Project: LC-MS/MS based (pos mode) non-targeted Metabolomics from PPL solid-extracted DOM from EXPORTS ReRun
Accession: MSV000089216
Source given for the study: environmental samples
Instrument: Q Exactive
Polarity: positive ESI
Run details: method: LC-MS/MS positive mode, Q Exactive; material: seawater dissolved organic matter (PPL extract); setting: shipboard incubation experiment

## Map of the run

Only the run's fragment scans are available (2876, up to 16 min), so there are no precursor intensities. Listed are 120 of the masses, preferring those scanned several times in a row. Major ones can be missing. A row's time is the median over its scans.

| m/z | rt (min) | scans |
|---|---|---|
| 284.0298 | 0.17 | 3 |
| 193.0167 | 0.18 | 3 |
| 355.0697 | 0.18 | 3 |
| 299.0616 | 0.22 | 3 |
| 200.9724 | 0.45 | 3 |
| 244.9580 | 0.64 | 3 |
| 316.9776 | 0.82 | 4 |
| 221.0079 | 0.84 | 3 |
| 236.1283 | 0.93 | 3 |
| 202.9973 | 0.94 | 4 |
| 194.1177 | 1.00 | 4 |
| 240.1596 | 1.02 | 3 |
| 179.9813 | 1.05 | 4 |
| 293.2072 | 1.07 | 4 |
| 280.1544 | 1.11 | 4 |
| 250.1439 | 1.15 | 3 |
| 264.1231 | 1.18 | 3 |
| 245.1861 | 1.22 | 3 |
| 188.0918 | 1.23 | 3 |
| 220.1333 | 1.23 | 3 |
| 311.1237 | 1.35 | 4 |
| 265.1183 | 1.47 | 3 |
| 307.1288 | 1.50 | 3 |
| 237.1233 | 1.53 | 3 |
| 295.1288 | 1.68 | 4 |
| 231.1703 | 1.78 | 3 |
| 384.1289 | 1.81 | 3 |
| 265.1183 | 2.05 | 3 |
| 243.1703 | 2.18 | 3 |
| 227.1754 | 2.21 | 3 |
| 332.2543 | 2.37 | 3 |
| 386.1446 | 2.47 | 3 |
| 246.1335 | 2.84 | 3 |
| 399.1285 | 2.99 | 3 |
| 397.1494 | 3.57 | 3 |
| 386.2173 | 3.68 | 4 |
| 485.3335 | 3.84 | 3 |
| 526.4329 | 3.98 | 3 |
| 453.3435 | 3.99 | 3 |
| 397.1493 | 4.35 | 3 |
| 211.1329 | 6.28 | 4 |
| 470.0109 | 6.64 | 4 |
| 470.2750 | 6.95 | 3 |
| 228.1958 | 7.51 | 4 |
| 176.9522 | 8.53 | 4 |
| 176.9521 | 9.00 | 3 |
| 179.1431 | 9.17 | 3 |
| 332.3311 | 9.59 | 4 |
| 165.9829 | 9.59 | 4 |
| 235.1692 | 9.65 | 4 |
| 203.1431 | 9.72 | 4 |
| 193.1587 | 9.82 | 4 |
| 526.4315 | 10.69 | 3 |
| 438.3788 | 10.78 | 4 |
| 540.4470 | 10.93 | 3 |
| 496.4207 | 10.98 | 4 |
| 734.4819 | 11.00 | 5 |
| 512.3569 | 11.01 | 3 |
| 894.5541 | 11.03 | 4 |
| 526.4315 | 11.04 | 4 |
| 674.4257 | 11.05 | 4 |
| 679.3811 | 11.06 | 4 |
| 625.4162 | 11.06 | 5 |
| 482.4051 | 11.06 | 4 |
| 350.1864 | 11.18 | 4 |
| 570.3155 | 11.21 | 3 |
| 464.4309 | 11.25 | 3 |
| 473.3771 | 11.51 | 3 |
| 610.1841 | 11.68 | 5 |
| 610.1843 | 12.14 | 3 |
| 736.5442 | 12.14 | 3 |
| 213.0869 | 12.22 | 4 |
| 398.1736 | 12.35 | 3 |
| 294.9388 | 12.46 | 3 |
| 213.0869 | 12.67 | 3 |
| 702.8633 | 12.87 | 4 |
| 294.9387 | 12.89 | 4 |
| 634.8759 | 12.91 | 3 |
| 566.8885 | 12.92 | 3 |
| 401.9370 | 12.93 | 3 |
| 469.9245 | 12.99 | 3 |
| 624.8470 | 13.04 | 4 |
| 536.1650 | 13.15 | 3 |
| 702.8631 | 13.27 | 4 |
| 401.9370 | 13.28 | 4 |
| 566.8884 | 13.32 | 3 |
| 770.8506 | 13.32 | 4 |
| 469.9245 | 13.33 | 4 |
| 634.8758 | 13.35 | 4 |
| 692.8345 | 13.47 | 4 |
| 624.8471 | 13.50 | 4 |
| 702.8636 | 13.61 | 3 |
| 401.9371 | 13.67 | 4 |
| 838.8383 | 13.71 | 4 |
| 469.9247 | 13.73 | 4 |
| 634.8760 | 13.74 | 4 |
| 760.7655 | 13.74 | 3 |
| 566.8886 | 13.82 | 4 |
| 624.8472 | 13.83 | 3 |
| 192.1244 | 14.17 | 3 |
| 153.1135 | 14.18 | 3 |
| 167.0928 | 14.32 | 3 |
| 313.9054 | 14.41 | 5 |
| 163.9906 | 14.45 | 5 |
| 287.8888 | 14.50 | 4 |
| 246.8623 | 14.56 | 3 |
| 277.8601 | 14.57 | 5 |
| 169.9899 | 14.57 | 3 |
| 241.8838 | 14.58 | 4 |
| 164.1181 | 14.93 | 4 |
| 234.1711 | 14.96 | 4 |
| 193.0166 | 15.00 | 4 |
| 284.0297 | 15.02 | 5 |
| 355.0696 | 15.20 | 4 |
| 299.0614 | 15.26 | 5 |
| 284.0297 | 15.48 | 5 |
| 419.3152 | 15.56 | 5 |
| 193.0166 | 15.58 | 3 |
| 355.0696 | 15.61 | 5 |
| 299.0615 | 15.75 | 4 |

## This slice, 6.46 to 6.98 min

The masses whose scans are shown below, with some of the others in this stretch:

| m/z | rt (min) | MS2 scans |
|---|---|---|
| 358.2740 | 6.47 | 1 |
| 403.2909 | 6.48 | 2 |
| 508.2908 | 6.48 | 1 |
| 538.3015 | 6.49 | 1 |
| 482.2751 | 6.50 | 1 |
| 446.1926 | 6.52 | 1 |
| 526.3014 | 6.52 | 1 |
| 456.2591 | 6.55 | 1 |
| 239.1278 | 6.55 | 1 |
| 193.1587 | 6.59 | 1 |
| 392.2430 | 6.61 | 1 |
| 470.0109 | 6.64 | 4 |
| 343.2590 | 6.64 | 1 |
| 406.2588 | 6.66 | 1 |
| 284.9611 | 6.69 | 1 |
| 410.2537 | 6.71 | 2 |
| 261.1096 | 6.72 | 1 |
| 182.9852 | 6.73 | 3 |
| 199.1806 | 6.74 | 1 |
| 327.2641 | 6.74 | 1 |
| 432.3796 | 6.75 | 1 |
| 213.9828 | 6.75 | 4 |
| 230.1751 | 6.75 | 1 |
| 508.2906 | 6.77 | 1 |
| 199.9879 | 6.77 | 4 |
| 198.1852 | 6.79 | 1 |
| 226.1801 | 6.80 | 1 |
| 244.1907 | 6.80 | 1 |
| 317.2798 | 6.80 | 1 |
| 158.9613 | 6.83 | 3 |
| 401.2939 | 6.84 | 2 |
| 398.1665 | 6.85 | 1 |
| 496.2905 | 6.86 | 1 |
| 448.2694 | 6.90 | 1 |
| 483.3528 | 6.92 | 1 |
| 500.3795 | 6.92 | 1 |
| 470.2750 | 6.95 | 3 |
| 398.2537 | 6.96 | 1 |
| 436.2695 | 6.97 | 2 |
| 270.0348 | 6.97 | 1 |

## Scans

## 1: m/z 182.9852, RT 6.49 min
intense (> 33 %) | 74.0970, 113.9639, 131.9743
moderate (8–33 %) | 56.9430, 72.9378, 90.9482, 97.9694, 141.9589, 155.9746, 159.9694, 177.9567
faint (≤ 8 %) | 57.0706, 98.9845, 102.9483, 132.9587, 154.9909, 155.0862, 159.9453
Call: Reads as inorganic or metal-containing ion.

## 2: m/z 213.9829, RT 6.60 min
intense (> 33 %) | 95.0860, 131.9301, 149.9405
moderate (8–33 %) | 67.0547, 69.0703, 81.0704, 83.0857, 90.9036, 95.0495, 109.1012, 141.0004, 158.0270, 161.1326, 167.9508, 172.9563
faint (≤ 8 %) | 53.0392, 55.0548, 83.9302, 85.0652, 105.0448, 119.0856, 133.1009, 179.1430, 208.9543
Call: Probably not a sample metabolite as such: iron adduct ion, FeC6H9N3Cl+.

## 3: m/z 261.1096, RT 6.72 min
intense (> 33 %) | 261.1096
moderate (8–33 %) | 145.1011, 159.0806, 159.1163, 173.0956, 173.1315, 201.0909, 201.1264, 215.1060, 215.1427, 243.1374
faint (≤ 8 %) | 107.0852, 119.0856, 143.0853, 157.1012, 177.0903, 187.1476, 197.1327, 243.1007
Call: C13H18NaO4+; most likely C13H18O4 as [M+Na]+. No structure assigned.
Peak assignments:
107.0852 C8H11+ loss of C5H7NaO4
119.0856 C9H11+ loss of C4H7NaO4
143.0853 C11H11+
145.1011 C11H13+ loss of C2H5NaO4
157.1012 C12H13+
159.0806 C11H11O+
159.1163 C12H15+ loss of CH3NaO4
173.0956 C12H13O+
201.0909 C13H13O2+
243.1007 C13H16NaO3+ loss of H2O
261.1096 C13H18NaO4+ (precursor)

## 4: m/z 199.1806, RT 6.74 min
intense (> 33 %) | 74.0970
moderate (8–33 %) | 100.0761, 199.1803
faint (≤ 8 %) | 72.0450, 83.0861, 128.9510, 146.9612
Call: C11H23N2O+; most likely C11H22N2O as [M+H]+. No structure assigned. Likely class: Organic carbonic acids and derivatives.
Peak assignments:
72.0450 C3H6NO+ loss of C8H17N
74.0970 C4H12N+ loss of C7H11NO
83.0861 C6H11+ loss of C5H12N2O
100.0761 C5H10NO+ loss of C6H13N
199.1803 C11H23N2O+ (precursor)
Candidates for C11H22N2O [M+H]+, with the chance of each:
3-cyclohexyl-1,1-diethylurea, CCN(CC)C(=O)NC1CCCCC1 0.20
none of these 0.80

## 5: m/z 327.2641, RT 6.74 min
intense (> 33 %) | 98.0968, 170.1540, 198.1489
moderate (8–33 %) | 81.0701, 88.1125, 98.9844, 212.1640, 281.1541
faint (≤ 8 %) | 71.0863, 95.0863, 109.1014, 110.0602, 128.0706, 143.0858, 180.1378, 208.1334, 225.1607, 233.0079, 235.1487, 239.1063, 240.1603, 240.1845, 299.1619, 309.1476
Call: C18H35N2O3+; most likely C18H34N2O3 as [M+H]+. No structure assigned.
Peak assignments:
71.0863 C5H11+
81.0701 C6H9+
88.1125 C5H14N+
95.0863 C7H11+
98.0968 C6H12N+
109.1014 C8H13+
110.0602 C6H8NO+
128.0706 C6H10NO2+ loss of C12H25NO
143.0858 C11H11+
170.1540 C10H20NO+ loss of C8H15NO2
180.1378 C11H18NO+ loss of C7H17NO2
198.1489 C11H20NO2+ loss of C7H15NO
225.1607 C12H21N2O2+ loss of C6H14O
240.1603 C13H22NO3+ loss of C5H13N

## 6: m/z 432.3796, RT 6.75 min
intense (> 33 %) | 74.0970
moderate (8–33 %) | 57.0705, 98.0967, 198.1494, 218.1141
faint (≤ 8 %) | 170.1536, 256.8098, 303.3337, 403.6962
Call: Candidate ion formulas, none certain: C23H50N3O4+ 0.69. The first would be C23H49N3O4 as [M+H]+. If C23H50N3O4+: fragments: 198.1494 C11H20NO2+, 170.1536 C10H20NO+, 98.0967 C6H12N+, 74.0970 C4H12N+, 57.0705 C4H9+.

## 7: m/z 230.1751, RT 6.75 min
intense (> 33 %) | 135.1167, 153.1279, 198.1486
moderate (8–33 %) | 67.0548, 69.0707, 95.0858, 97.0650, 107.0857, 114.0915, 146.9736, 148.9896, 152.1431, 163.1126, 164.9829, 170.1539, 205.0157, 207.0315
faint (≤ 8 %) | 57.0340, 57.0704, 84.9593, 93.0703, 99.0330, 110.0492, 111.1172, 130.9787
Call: Ion formula C12H24NO3+; adduct and structure open.
Peak assignments:
57.0340 C3H5O+ loss of C9H19NO2
57.0704 C4H9+ loss of C8H15NO3
67.0548 C5H7+ loss of C7H17NO3
69.0707 C5H9+ loss of C7H15NO3
93.0703 C7H9+
95.0858 C7H11+ loss of C5H13NO3
97.0650 C6H9O+ loss of C6H15NO2
107.0857 C8H11+
111.1172 C8H15+ loss of C4H9NO3
114.0915 C6H12NO+ loss of C6H12O2
135.1167 C10H15+
152.1431 C10H18N+ loss of C2H6O3
153.1279 C10H17O+ loss of C2H7NO2
163.1126 C11H15O+
170.1539 C10H20NO+ loss of C2H4O2
198.1486 C11H20NO2+ loss of CH4O

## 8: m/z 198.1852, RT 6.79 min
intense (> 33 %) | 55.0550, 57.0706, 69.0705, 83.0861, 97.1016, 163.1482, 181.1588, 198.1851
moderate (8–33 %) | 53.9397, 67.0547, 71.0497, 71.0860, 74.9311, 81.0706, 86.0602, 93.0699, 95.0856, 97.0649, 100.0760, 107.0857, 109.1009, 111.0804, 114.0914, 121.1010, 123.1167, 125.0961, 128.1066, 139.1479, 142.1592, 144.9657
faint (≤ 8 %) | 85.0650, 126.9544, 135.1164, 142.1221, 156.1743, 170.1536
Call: Ion formula C12H24NO+; adduct and structure open. Likely class: Fatty Acyls.
Peak assignments:
55.0550 C4H7+ loss of C8H17NO
57.0706 C4H9+ loss of C8H15NO
67.0547 C5H7+ loss of C7H17NO
69.0705 C5H9+ loss of C7H15NO
71.0497 C4H7O+ loss of C8H17N
71.0860 C5H11+ loss of C7H13NO
81.0706 C6H9+ loss of C6H15NO
83.0861 C6H11+ loss of C6H13NO
85.0650 C5H9O+ loss of C7H15N
86.0602 C4H8NO+ loss of C8H16
93.0699 C7H9+
95.0856 C7H11+ loss of C5H13NO
97.0649 C6H9O+ loss of C6H15N
97.1016 C7H13+ loss of C5H11NO
100.0760 C5H10NO+ loss of C7H14
107.0857 C8H11+
109.1009 C8H13+ loss of C4H11NO
111.0804 C7H11O+ loss of C5H13N
114.0914 C6H12NO+ loss of C6H12
121.1010 C9H13+
123.1167 C9H15+ loss of C3H9NO
125.0961 C8H13O+ loss of C4H11N
128.1066 C7H14NO+ loss of C5H10
135.1164 C10H15+
139.1479 C10H19+ loss of C2H5NO
142.1221 C8H16NO+ loss of C4H8
142.1592 C9H20N+ loss of C3H4O
156.1743 C10H22N+ loss of C2H2O
163.1482 C12H19+ loss of H2O + NH3
170.1536 C10H20NO+ loss of C2H4
181.1588 C12H21O+ loss of NH3
198.1851 C12H24NO+ (precursor)

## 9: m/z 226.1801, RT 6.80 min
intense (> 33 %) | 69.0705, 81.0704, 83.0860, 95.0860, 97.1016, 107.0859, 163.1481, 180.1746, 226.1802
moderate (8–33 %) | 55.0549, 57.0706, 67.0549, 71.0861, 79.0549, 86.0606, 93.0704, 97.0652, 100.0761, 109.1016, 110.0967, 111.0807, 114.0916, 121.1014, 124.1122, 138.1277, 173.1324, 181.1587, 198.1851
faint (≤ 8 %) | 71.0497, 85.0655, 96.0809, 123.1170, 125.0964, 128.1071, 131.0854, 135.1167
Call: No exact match. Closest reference: FA 13:1;O2 ([M+H-H2O]+ 227.1642), shifted by -0.9840 (+HN -O). (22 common, 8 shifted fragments) That gives C13H24NO2+. Suggests O replaced by NH (such as acid to amide). The scaffold is a hypothesis.
Peak assignments:
55.0549 C4H7+ loss of C9H17NO2
57.0706 C4H9+ loss of C9H15NO2
67.0549 C5H7+ loss of C8H17NO2
69.0705 C5H9+ loss of C8H15NO2
71.0497 C4H7O+ loss of C9H17NO
71.0861 C5H11+ loss of C8H13NO2
79.0549 C6H7+ loss of C7H17NO2
81.0704 C6H9+ loss of C7H15NO2
83.0860 C6H11+ loss of C7H13NO2
85.0655 C5H9O+ loss of C8H15NO
93.0704 C7H9+ loss of C6H15NO2
95.0860 C7H11+ loss of C6H13NO2
96.0809 C6H10N+ loss of C7H14O2
97.0652 C6H9O+ loss of C7H15NO
97.1016 C7H13+ loss of C6H11NO2
100.0761 C5H10NO+ loss of C8H14O
107.0859 C8H11+ loss of C5H13NO2
109.1016 C8H13+ loss of C5H11NO2
110.0967 C7H12N+ loss of C6H12O2
111.0807 C7H11O+ loss of C6H13NO
114.0916 C6H12NO+ loss of C7H12O
121.1014 C9H13+ loss of C4H11NO2
123.1170 C9H15+ loss of C4H9NO2
124.1122 C8H14N+ loss of C5H10O2
125.0964 C8H13O+ loss of C5H11NO
128.1071 C7H14NO+ loss of C6H10O
135.1167 C10H15+ loss of C3H9NO2
138.1277 C9H16N+ loss of C4H8O2
163.1481 C12H19+ loss of CH5NO2
180.1746 C12H22N+ loss of CH2O2
181.1587 C12H21O+ loss of CH3NO
226.1802 C13H24NO2+ (precursor)

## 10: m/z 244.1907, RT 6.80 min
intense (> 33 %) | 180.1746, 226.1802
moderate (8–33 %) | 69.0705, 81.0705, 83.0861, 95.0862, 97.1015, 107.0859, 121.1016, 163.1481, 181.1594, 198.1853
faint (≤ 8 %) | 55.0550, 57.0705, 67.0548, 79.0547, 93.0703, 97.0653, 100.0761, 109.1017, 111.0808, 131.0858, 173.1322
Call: C13H26NO3+; most likely C13H25NO3 as [M+H]+. No structure assigned.
Peak assignments:
55.0550 C4H7+ loss of C9H19NO3
57.0705 C4H9+ loss of C9H17NO3
67.0548 C5H7+ loss of C8H19NO3
69.0705 C5H9+ loss of C8H17NO3
79.0547 C6H7+
81.0705 C6H9+ loss of C7H17NO3
83.0861 C6H11+ loss of C7H15NO3
93.0703 C7H9+
95.0862 C7H11+ loss of C6H15NO3
97.0653 C6H9O+ loss of C7H17NO2
97.1015 C7H13+ loss of C6H13NO3
100.0761 C5H10NO+ loss of C8H16O2
107.0859 C8H11+
109.1017 C8H13+ loss of C5H13NO3
111.0808 C7H11O+ loss of C6H15NO2
121.1016 C9H13+
131.0858 C10H11+
163.1481 C12H19+
173.1322 C13H17+
180.1746 C12H22N+ loss of CH2O2 + H2O
181.1594 C12H21O+ loss of CH5NO2
198.1853 C12H24NO+ loss of CH2O2
226.1802 C13H24NO2+ loss of H2O
Candidates for C13H25NO3 [M+H]+, with the chance of each:
13-amino-13-oxotridecanoic acid, NC(=O)CCCCCCCCCCCC(=O)O (in silico) 0.21
none of these 0.79

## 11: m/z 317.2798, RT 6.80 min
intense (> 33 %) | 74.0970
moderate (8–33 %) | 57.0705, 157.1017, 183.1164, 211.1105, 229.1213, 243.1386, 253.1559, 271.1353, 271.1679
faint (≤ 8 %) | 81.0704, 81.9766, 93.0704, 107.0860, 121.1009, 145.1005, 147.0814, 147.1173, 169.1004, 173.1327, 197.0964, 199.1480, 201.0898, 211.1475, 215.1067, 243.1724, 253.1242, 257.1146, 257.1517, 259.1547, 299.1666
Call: Tentative composition C17H37N2O3+.
Peak assignments:
57.0705 C4H9+
74.0970 C4H12N+
81.0704 C6H9+
93.0704 C7H9+
107.0860 C8H11+
121.1009 C9H13+
147.0814 C10H11O+
147.1173 C11H15+
157.1017 C12H13+
173.1327 C13H17+

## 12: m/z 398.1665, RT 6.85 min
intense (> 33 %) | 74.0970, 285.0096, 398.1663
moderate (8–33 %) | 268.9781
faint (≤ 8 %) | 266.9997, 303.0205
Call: Reads as siloxane background ion.

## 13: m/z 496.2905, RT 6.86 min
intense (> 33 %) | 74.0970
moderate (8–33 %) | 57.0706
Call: Candidate ion formulas, none certain: C26H42NO8+ 0.37. Fragments with one fitting formula: 74.0970 C4H12N+.

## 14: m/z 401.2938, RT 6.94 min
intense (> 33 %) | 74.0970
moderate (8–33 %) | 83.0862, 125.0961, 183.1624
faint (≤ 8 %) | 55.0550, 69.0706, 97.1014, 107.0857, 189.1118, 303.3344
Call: Fragments with one fitting formula: 125.0961 C8H13O+, 107.0857 C8H11+, 97.1014 C7H13+, 74.0970 C4H12N+.

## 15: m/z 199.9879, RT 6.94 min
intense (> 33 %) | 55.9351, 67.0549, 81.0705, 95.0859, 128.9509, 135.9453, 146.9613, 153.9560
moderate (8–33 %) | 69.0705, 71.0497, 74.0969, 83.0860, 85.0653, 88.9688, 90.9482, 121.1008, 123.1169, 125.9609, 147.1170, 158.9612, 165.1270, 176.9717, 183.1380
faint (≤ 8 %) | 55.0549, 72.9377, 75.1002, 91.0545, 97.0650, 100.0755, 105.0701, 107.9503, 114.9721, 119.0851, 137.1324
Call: Probably not a sample metabolite as such: iron adduct ion, FeC5H8N2O3+.

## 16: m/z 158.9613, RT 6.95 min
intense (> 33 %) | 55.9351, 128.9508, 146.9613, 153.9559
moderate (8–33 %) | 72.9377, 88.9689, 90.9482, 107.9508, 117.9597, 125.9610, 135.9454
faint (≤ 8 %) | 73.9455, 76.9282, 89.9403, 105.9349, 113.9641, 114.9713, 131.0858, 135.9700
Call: Reads as salt cluster ion.

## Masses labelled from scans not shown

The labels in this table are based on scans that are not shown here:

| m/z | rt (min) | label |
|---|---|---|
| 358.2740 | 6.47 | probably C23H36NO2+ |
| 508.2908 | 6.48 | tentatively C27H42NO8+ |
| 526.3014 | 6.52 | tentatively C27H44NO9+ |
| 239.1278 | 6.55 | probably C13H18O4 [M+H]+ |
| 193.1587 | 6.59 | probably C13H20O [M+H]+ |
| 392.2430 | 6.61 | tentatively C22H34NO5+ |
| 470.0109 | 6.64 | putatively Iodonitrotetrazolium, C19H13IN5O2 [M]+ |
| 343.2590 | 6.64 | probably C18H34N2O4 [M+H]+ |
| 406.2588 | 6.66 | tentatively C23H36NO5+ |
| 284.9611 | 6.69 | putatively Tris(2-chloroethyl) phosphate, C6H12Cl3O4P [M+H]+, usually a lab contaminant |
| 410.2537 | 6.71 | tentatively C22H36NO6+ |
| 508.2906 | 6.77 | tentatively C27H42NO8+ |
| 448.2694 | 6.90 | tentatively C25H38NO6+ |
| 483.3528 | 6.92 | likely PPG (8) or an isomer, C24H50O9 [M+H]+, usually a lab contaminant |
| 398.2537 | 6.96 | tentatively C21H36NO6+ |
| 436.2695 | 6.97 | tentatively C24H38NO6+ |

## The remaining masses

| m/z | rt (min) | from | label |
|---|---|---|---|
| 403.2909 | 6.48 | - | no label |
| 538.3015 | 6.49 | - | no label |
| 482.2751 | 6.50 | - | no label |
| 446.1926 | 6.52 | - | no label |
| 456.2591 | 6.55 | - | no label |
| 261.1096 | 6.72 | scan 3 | probably C13H18O4 [M+Na]+ |
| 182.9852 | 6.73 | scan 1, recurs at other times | probably an inorganic or metal-containing ion (perhaps background, or a peak's tail) |
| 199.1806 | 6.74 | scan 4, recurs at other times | probably C11H22N2O [M+H]+ (perhaps background, or a peak's tail) |
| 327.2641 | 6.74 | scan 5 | probably C18H34N2O3 [M+H]+ |
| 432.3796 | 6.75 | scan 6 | no label |
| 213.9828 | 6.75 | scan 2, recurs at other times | probably an iron adduct ion (perhaps background, or a peak's tail) |
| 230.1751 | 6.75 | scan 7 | C12H24NO3+ |
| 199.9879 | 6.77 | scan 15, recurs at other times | probably an iron adduct ion (perhaps background, or a peak's tail) |
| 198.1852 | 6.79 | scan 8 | C12H24NO+ |
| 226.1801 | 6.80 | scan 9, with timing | probably [M+H-H2O]+ of the molecule that gives 244.1907 (C13H25NO3) |
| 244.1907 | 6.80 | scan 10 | probably C13H25NO3 [M+H]+ |
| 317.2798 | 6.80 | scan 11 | tentatively C17H37N2O3+ |
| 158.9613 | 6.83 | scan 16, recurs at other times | probably a salt cluster ion (perhaps background, or a peak's tail) |
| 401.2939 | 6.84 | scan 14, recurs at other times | no label (perhaps background, or a peak's tail) |
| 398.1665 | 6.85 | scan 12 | probably a siloxane background ion |
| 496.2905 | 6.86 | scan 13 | no label |
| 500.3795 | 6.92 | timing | probably [M+NH4]+ of the molecule that gives 483.3528 (likely PPG (8) or an isomer), usually a lab contaminant |
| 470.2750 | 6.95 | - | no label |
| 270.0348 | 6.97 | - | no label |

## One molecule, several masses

- At 6.80 min, 2 masses probably come from one molecule, C13H25NO3: 244.1907 [M+H]+ and 226.1801 [M+H-H2O]+.
- At 6.92 min, 2 masses probably come from one molecule, likely PPG (8) or an isomer (C24H50O9), usually a lab contaminant: 483.3528 [M+H]+ and 500.3795 [M+NH4]+.